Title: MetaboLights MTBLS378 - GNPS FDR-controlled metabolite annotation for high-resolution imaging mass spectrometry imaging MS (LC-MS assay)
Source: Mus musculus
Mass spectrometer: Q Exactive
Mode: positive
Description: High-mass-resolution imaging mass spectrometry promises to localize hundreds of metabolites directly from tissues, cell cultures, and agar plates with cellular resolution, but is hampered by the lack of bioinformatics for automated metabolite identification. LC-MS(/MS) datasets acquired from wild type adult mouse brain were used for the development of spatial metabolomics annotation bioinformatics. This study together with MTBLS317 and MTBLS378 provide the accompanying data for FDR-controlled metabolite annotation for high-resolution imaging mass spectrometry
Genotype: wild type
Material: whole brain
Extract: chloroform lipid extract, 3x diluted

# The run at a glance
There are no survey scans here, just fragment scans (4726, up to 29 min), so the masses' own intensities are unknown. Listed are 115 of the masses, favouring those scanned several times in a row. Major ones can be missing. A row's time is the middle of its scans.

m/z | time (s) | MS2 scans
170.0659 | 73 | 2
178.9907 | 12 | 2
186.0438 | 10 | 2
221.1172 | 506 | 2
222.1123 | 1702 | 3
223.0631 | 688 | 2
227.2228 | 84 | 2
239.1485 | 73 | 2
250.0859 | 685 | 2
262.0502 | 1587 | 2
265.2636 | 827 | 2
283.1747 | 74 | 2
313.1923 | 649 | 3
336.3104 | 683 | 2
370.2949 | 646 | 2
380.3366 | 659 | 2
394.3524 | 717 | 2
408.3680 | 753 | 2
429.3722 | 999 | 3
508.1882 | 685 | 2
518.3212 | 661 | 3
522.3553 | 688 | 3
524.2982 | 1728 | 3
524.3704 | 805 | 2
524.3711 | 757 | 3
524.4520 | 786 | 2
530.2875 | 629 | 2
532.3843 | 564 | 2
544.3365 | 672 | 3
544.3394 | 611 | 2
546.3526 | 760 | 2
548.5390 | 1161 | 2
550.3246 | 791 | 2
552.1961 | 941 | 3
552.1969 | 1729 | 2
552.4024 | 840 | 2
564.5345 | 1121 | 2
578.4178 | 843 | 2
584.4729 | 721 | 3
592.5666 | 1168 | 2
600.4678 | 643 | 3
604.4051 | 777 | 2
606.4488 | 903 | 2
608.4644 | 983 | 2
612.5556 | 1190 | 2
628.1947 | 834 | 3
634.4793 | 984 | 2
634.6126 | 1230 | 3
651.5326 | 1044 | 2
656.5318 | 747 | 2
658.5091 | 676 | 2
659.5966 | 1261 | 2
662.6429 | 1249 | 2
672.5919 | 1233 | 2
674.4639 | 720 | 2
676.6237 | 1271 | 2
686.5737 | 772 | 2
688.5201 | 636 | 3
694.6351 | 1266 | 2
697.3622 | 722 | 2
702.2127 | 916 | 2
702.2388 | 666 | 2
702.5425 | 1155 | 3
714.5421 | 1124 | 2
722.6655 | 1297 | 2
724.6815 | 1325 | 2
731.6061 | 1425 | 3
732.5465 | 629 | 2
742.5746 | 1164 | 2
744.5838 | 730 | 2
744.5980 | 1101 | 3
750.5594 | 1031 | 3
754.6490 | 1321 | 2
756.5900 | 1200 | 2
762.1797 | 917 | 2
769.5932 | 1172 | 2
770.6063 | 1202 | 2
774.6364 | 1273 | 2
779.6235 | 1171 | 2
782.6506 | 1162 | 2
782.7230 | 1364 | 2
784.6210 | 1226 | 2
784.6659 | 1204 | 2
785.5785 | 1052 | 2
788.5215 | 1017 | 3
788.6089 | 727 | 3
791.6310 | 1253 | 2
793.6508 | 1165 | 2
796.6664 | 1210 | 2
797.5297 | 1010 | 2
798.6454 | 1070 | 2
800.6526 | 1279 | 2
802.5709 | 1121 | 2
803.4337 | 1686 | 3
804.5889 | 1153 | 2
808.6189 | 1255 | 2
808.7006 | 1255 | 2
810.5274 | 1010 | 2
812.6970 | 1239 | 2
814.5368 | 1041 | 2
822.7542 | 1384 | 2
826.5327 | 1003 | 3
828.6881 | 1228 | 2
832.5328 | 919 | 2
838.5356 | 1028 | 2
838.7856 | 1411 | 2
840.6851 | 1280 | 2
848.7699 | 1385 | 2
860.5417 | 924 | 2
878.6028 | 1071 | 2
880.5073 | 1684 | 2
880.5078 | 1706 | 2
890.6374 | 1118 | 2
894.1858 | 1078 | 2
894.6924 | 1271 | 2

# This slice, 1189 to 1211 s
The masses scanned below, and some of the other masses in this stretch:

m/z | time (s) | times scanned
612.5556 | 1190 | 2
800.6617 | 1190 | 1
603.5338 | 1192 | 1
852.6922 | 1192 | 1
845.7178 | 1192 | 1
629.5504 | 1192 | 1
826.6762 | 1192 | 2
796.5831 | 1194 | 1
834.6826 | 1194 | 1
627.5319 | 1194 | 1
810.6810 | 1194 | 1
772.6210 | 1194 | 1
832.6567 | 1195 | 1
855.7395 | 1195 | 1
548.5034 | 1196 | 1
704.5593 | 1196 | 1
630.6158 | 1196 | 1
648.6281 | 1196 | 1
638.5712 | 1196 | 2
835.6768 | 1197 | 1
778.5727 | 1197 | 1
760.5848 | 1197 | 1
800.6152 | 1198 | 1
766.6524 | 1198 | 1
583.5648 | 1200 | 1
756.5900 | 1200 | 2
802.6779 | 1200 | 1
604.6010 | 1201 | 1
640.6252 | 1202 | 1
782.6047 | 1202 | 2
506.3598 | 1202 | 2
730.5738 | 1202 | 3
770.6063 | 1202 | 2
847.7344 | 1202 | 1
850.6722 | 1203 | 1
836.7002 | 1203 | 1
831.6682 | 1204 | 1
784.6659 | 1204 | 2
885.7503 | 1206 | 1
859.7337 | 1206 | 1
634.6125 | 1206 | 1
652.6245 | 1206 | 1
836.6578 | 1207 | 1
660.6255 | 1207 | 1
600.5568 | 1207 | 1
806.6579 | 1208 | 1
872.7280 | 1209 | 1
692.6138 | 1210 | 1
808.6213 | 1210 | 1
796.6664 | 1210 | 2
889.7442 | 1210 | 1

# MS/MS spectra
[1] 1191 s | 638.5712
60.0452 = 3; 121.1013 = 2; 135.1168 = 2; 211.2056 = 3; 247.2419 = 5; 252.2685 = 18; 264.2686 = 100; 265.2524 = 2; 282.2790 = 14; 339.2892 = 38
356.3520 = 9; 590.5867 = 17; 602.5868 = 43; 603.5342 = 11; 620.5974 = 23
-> Best ion formula, uncertain: C39H76NO5+. (p = 0.84). Likely class: Glycerolipids.
Fragment ions: 603.5342 = C39H71O4+ (loss of H2O + NH3); 356.3520 = C22H46NO2+; 339.2892 = C21H39O3+; 282.2790 = C18H36NO+; 264.2686 = C18H34N+; 252.2685 = C17H34N+; 247.2419 = C18H31+

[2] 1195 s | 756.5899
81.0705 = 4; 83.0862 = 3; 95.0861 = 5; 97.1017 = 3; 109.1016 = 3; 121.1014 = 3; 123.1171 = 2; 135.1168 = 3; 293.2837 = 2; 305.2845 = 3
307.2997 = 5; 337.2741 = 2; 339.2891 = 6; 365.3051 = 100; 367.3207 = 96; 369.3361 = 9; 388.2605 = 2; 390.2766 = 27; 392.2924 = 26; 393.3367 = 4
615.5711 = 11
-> Likely formula C43H82NO7P ([M+H]+, ion C43H83NO7P+). (p = 0.98). Likely class: Glycerophospholipids.
Fragment ions: 615.5711 = C41H75O3+ (loss of C2H8NO4P); 392.2924 = C20H43NO4P+; 390.2766 = C20H41NO4P+; 369.3361 = C23H45O3+; 367.3207 = C23H43O3+; 365.3051 = C23H41O3+; 339.2891 = C21H39O3+; 307.2997 = C21H39O+; 95.0861 = C7H11+

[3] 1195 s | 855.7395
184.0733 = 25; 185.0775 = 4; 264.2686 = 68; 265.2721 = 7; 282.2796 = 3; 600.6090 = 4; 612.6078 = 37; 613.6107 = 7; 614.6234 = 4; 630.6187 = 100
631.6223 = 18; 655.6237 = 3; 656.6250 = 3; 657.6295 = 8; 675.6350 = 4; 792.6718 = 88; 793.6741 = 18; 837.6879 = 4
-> Likely formula C50H95NO8 ([M+NH4]+, ion C50H99N2O8+). (p = 0.90).
Fragment ions: 792.6718 = C48H90NO7+; 630.6187 = C42H80NO2+; 614.6234 = C42H80NO+; 264.2686 = C18H34N+

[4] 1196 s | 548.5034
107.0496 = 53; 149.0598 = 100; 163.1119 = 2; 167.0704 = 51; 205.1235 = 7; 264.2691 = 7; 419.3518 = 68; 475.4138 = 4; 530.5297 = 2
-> [M+NH4]+ of C35H62O3; probably Irganox 1076, CCCCCCCCCCCCCCCCCCOC(=O)CCc1cc(C(C)(C)C)c(O)c(C(C)(C)C)c1 or a near isomer. (p = 0.73). Likely class: Fatty Acyls.
Fragment ions: 419.3518 = C27H47O3+ (loss of C8H19N); 264.2691 = C18H34N+; 167.0704 = C9H11O3+; 149.0598 = C9H9O2+; 107.0496 = C7H7O+

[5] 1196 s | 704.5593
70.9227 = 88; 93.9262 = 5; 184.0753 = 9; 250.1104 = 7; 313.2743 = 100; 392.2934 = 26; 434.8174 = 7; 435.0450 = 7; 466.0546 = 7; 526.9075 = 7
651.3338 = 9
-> Likely formula C39H78NO7P ([M+H]+, ion C39H79NO7P+). (p = 0.94). Likely class: Glycerophospholipids.
Fragment ions: 392.2934 = C20H43NO4P+; 313.2743 = C19H37O3+

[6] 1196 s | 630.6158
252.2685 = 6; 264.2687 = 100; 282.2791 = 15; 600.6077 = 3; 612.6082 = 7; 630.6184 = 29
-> Ion formula C42H80NO2+; adduct and structure open. (p = 1.00). Likely class: Sphingolipids.
Fragment ions: 630.6184 = C42H80NO2+ precursor; 612.6082 = C42H78NO+ (loss of H2O); 282.2791 = C18H36NO+; 264.2687 = C18H34N+; 252.2685 = C17H34N+

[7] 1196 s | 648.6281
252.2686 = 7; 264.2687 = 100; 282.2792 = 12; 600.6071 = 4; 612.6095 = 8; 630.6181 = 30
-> Lipid: Cer 18:1;O2/24:1 (C42H81NO3, [M+H]+). Double-bond positions are not determined.
Fragment ions: 630.6181 = C42H80NO2+ (loss of H2O); 612.6095 = C42H78NO+ (loss of 2 H2O); 600.6071 = C41H78NO+ (loss of CH4O2); 282.2792 = C18H36NO+; 264.2687 = C18H34N+; 252.2686 = C17H34N+

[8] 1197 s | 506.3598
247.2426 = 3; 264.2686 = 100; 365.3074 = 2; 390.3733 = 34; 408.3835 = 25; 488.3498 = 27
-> Likely the lipid CerP 26:1;O2 (C26H52NO6P, [M+H]+). (p = 0.79).
Fragment ions: 488.3498 = C26H51NO5P+ (loss of H2O); 408.3835 = C26H50NO2+ (loss of H3PO4); 264.2686 = C18H34N+

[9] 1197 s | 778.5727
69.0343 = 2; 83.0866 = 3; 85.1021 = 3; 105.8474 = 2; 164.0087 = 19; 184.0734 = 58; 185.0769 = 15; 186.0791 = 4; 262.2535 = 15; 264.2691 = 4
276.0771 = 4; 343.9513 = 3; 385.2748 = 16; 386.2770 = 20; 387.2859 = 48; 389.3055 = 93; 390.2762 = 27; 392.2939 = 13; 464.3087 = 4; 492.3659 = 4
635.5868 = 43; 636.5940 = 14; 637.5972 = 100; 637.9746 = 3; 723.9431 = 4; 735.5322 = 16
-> Comes out with scan 2, and together they fit one molecule, C43H82NO7P, as [M+H]+ there and [M+Na]+ here. So this ion is probably C43H82NNaO7P+.
Fragment ions: 735.5322 = C41H77NaO7P+ (loss of C2H5N); 636.5940 = C40H78NO4+ (loss of C3H4NaO3P); 389.3055 = C25H41O3+; 387.2859 = C23H40NaO3+; 385.2748 = C25H37O3+; 264.2691 = C18H34N+; 262.2535 = C18H32N+; 164.0087 = C2H8NNaO4P+

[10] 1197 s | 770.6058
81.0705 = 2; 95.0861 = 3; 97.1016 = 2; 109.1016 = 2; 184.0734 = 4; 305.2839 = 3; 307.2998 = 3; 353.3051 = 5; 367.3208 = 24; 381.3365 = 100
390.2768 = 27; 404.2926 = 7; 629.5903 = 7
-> Likely formula C44H84NO7P ([M+H]+, ion C44H85NO7P+). (p = 0.98). Likely class: Glycerophospholipids.
Fragment ions: 404.2926 = C21H43NO4P+; 390.2768 = C20H41NO4P+; 381.3365 = C24H45O3+; 367.3208 = C23H43O3+; 353.3051 = C22H41O3+

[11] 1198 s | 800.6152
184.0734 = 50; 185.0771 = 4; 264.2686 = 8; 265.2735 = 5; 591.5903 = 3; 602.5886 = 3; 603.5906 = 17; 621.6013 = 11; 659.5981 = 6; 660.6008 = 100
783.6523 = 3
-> Ion formula C45H87NO8P+; adduct and structure open.

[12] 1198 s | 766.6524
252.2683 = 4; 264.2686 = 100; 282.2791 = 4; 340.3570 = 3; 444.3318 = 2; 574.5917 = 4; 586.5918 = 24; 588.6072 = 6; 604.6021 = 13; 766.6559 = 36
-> Ion formula C46H88NO7+; adduct and structure open. (p = 1.00).
Fragment ions: 766.6559 = C46H88NO7+ precursor; 604.6021 = C40H78NO2+ (loss of C6H10O5); 588.6072 = C40H78NO+ (loss of C6H10O6); 586.5918 = C40H76NO+ (loss of C6H12O6); 282.2791 = C18H36NO+; 264.2686 = C18H34N+

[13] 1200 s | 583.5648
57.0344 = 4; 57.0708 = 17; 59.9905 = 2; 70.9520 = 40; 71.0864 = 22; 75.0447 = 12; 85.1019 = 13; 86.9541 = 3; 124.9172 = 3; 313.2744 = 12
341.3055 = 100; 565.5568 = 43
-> Ion formula C37H75O4+; adduct and structure open. (p = 1.00). Likely class: Glycerolipids.
Fragment ions: 565.5568 = C37H73O3+ (loss of H2O); 341.3055 = C21H41O3+; 313.2744 = C19H37O3+; 85.1019 = C6H13+; 75.0447 = C3H7O2+; 71.0864 = C5H11+; 57.0708 = C4H9+; 57.0344 = C3H5O+

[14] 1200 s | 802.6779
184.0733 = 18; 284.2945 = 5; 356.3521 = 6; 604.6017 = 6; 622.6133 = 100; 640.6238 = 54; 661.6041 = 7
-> [M+H]+ of HexCer 40:0;O3, C46H91NO9. (p = 0.97).
Fragment ions: 640.6238 = C40H82NO4+ (loss of C6H10O5); 622.6133 = C40H80NO3+ (loss of C6H12O6); 604.6017 = C40H78NO2+ (loss of C6H14O7); 356.3521 = C22H46NO2+; 284.2945 = C18H38NO+

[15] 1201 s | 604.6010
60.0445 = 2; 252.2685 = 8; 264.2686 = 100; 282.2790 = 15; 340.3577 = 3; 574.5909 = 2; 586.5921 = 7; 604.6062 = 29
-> Ion formula C40H78NO2+; adduct and structure open. (p = 1.00). Likely class: Sphingolipids.
Fragment ions: 604.6062 = C40H78NO2+ precursor; 586.5921 = C40H76NO+ (loss of H2O); 282.2790 = C18H36NO+; 264.2686 = C18H34N+; 252.2685 = C17H34N+

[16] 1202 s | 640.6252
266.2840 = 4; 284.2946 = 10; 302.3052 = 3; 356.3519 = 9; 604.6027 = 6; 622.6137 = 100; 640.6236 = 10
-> Cer 40:0;O3, C40H81NO4, [M+H]+ (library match). Compound class: ceramide.
Fragment ions: 640.6236 = C40H82NO4+ precursor; 622.6137 = C40H80NO3+ (loss of H2O); 604.6027 = C40H78NO2+ (loss of 2 H2O); 356.3519 = C22H46NO2+; 302.3052 = C18H40NO2+; 284.2946 = C18H38NO+; 266.2840 = C18H36N+

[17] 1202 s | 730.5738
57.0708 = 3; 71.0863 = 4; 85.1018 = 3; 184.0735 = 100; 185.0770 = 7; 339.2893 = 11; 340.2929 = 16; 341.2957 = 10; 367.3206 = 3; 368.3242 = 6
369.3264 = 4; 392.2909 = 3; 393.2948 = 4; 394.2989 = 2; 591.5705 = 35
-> Ion formula C41H81NO7P+; adduct and structure open. (p = 0.98). Likely class: Glycerophospholipids.
Fragment ions: 591.5705 = C39H75O3+ (loss of C2H6NO4P); 339.2893 = C21H39O3+

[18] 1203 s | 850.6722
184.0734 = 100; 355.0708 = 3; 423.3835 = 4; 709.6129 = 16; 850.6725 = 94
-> Lipid: PC O-42:5 (C50H92NO7P, [M+H]+).
Fragment ions: 850.6725 = C50H93NO7P+ precursor; 423.3835 = C27H51O3+

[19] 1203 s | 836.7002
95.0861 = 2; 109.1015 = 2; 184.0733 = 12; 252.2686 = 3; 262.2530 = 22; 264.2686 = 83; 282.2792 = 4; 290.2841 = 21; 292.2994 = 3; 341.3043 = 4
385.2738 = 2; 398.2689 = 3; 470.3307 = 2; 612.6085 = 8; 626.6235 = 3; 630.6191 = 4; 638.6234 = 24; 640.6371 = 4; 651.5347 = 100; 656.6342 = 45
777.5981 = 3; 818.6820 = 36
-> HexCer 18:1;O2/26:2, C50H93NO8, [M+H]+; hexosylceramide by its class-specific fragments. Double-bond positions are not determined.
Fragment ions: 656.6342 = C44H82NO2+ (loss of C6H12O6); 638.6234 = C44H80NO+ (loss of C6H14O7); 630.6191 = C42H80NO2+; 612.6085 = C42H78NO+; 341.3043 = C21H41O3+; 290.2841 = C20H36N+; 264.2686 = C18H34N+; 262.2530 = C18H32N+

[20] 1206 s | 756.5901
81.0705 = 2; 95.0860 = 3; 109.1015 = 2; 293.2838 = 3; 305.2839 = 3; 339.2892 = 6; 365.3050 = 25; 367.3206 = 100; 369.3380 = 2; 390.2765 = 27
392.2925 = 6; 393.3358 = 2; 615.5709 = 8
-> Likely formula C43H82NO7P ([M+H]+, ion C43H83NO7P+). (p = 0.95). Likely class: Glycerophospholipids.
Fragment ions: 615.5709 = C41H75O3+ (loss of C2H8NO4P); 392.2925 = C20H43NO4P+; 390.2765 = C20H41NO4P+; 367.3206 = C23H43O3+; 365.3050 = C23H41O3+; 339.2892 = C21H39O3+

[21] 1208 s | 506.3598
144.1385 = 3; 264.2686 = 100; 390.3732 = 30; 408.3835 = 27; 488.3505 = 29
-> Likely the lipid CerP 26:1;O2 (C26H52NO6P, [M+H]+). (p = 0.80).
Fragment ions: 488.3505 = C26H51NO5P+ (loss of H2O); 408.3835 = C26H50NO2+ (loss of H3PO4); 264.2686 = C18H34N+

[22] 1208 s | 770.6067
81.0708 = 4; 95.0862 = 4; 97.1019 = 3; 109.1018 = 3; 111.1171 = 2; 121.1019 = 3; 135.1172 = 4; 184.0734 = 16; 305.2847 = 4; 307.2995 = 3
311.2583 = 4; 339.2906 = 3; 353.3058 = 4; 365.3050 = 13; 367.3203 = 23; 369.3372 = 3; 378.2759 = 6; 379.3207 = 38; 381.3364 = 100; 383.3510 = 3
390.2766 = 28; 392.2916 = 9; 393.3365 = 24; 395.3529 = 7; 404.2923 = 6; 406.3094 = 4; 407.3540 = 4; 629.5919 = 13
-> Ion formula C44H85NO7P+; adduct and structure open. (p = 0.99). Likely class: Glycerophospholipids.
Fragment ions: 404.2923 = C21H43NO4P+; 395.3529 = C25H47O3+; 393.3365 = C25H45O3+; 392.2916 = C20H43NO4P+; 390.2766 = C20H41NO4P+; 381.3364 = C24H45O3+; 379.3207 = C24H43O3+; 378.2759 = C19H41NO4P+; 367.3203 = C23H43O3+; 365.3050 = C23H41O3+; 353.3058 = C22H41O3+; 95.0862 = C7H11+

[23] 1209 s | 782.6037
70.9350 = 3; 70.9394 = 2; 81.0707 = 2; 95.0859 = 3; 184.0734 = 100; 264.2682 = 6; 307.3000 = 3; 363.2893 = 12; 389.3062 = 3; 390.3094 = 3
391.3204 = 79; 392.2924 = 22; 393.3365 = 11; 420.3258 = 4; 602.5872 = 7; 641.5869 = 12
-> Best ion formula, uncertain: C45H85NO7P+. This scan alone may not settle the call. (p = 0.74).
Fragment ions: 641.5869 = C43H77O3+ (loss of C2H8NO4P); 602.5872 = C40H76NO2+ (loss of C5H9O5P); 420.3258 = C29H42NO+; 393.3365 = C25H45O3+; 392.2924 = C20H43NO4P+; 391.3204 = C25H43O3+; 363.2893 = C23H39O3+; 264.2682 = C18H34N+

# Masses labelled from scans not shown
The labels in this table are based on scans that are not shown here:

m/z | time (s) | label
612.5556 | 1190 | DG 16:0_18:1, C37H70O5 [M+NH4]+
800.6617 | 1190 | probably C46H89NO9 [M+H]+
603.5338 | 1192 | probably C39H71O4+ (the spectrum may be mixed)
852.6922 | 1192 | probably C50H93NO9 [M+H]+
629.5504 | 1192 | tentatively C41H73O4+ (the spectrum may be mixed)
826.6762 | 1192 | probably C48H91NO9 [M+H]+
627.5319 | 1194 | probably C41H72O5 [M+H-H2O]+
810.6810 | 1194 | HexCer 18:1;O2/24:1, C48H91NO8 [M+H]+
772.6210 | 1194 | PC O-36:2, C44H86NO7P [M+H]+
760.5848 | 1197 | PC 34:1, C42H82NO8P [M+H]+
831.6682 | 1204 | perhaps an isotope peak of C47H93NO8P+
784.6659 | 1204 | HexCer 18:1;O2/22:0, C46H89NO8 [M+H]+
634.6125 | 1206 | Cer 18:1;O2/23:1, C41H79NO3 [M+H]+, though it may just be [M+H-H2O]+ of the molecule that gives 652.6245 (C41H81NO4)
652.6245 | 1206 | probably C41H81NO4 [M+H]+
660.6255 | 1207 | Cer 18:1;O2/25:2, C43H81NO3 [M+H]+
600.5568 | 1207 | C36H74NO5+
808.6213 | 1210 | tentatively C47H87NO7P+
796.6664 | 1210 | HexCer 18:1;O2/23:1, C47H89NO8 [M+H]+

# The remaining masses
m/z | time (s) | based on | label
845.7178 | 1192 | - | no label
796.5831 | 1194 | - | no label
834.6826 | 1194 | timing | probably [M+H-H2O]+ of the molecule that gives 852.6922 (C50H93NO9)
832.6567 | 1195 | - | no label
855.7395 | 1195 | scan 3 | probably C50H95NO8 [M+NH4]+
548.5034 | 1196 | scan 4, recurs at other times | likely Irganox 1076 or an isomer, C35H62O3 [M+NH4]+, usually a lab contaminant (perhaps background, or a peak's tail)
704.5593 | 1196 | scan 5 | probably C39H78NO7P [M+H]+
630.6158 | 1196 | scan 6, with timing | probably [M+H-H2O]+ of the molecule that gives 648.6281 (Cer 18:1;O2/24:1)
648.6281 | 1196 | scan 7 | Cer 18:1;O2/24:1, C42H81NO3 [M+H]+
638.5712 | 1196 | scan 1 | tentatively C39H76NO5+
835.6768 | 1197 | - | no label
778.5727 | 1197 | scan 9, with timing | probably [M+Na]+ of the molecule that gives 756.5900 (C43H82NO7P)
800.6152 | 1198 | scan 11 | probably C45H87NO8P+
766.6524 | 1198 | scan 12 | C46H88NO7+
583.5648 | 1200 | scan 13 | C37H75O4+
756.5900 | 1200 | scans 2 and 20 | probably C43H82NO7P [M+H]+
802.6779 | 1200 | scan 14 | HexCer 40:0;O3, C46H91NO9 [M+H]+
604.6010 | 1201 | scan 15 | C40H78NO2+
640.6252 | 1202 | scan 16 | putatively Cer 40:0;O3, C40H81NO4 [M+H]+
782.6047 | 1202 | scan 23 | tentatively C45H85NO7P+
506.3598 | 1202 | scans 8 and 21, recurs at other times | likely CerP 26:1;O2, C26H52NO6P [M+H]+, often an added standard (perhaps background, or a peak's tail)
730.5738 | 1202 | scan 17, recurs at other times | C41H81NO7P+ (perhaps background, or a peak's tail)
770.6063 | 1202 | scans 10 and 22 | probably C44H84NO7P [M+H]+
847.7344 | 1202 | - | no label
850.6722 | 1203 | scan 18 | PC O-42:5, C50H92NO7P [M+H]+
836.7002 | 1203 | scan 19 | HexCer 18:1;O2/26:2, C50H93NO8 [M+H]+
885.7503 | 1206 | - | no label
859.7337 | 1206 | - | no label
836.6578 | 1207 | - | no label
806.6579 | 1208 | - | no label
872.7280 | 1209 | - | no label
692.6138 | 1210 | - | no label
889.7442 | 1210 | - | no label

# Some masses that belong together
- At 1192 s, 2 masses probably come from one molecule, C50H93NO9: 852.6922 [M+H]+ and 834.6826 [M+H-H2O]+.
- At 1196 s, 2 masses probably come from one molecule, Cer 18:1;O2/24:1 (C42H81NO3): 648.6281 [M+H]+ and 630.6158 [M+H-H2O]+.
- At 1200 s, 2 masses probably come from one molecule, C43H82NO7P: 756.5900 [M+H]+ and 778.5727 [M+Na]+.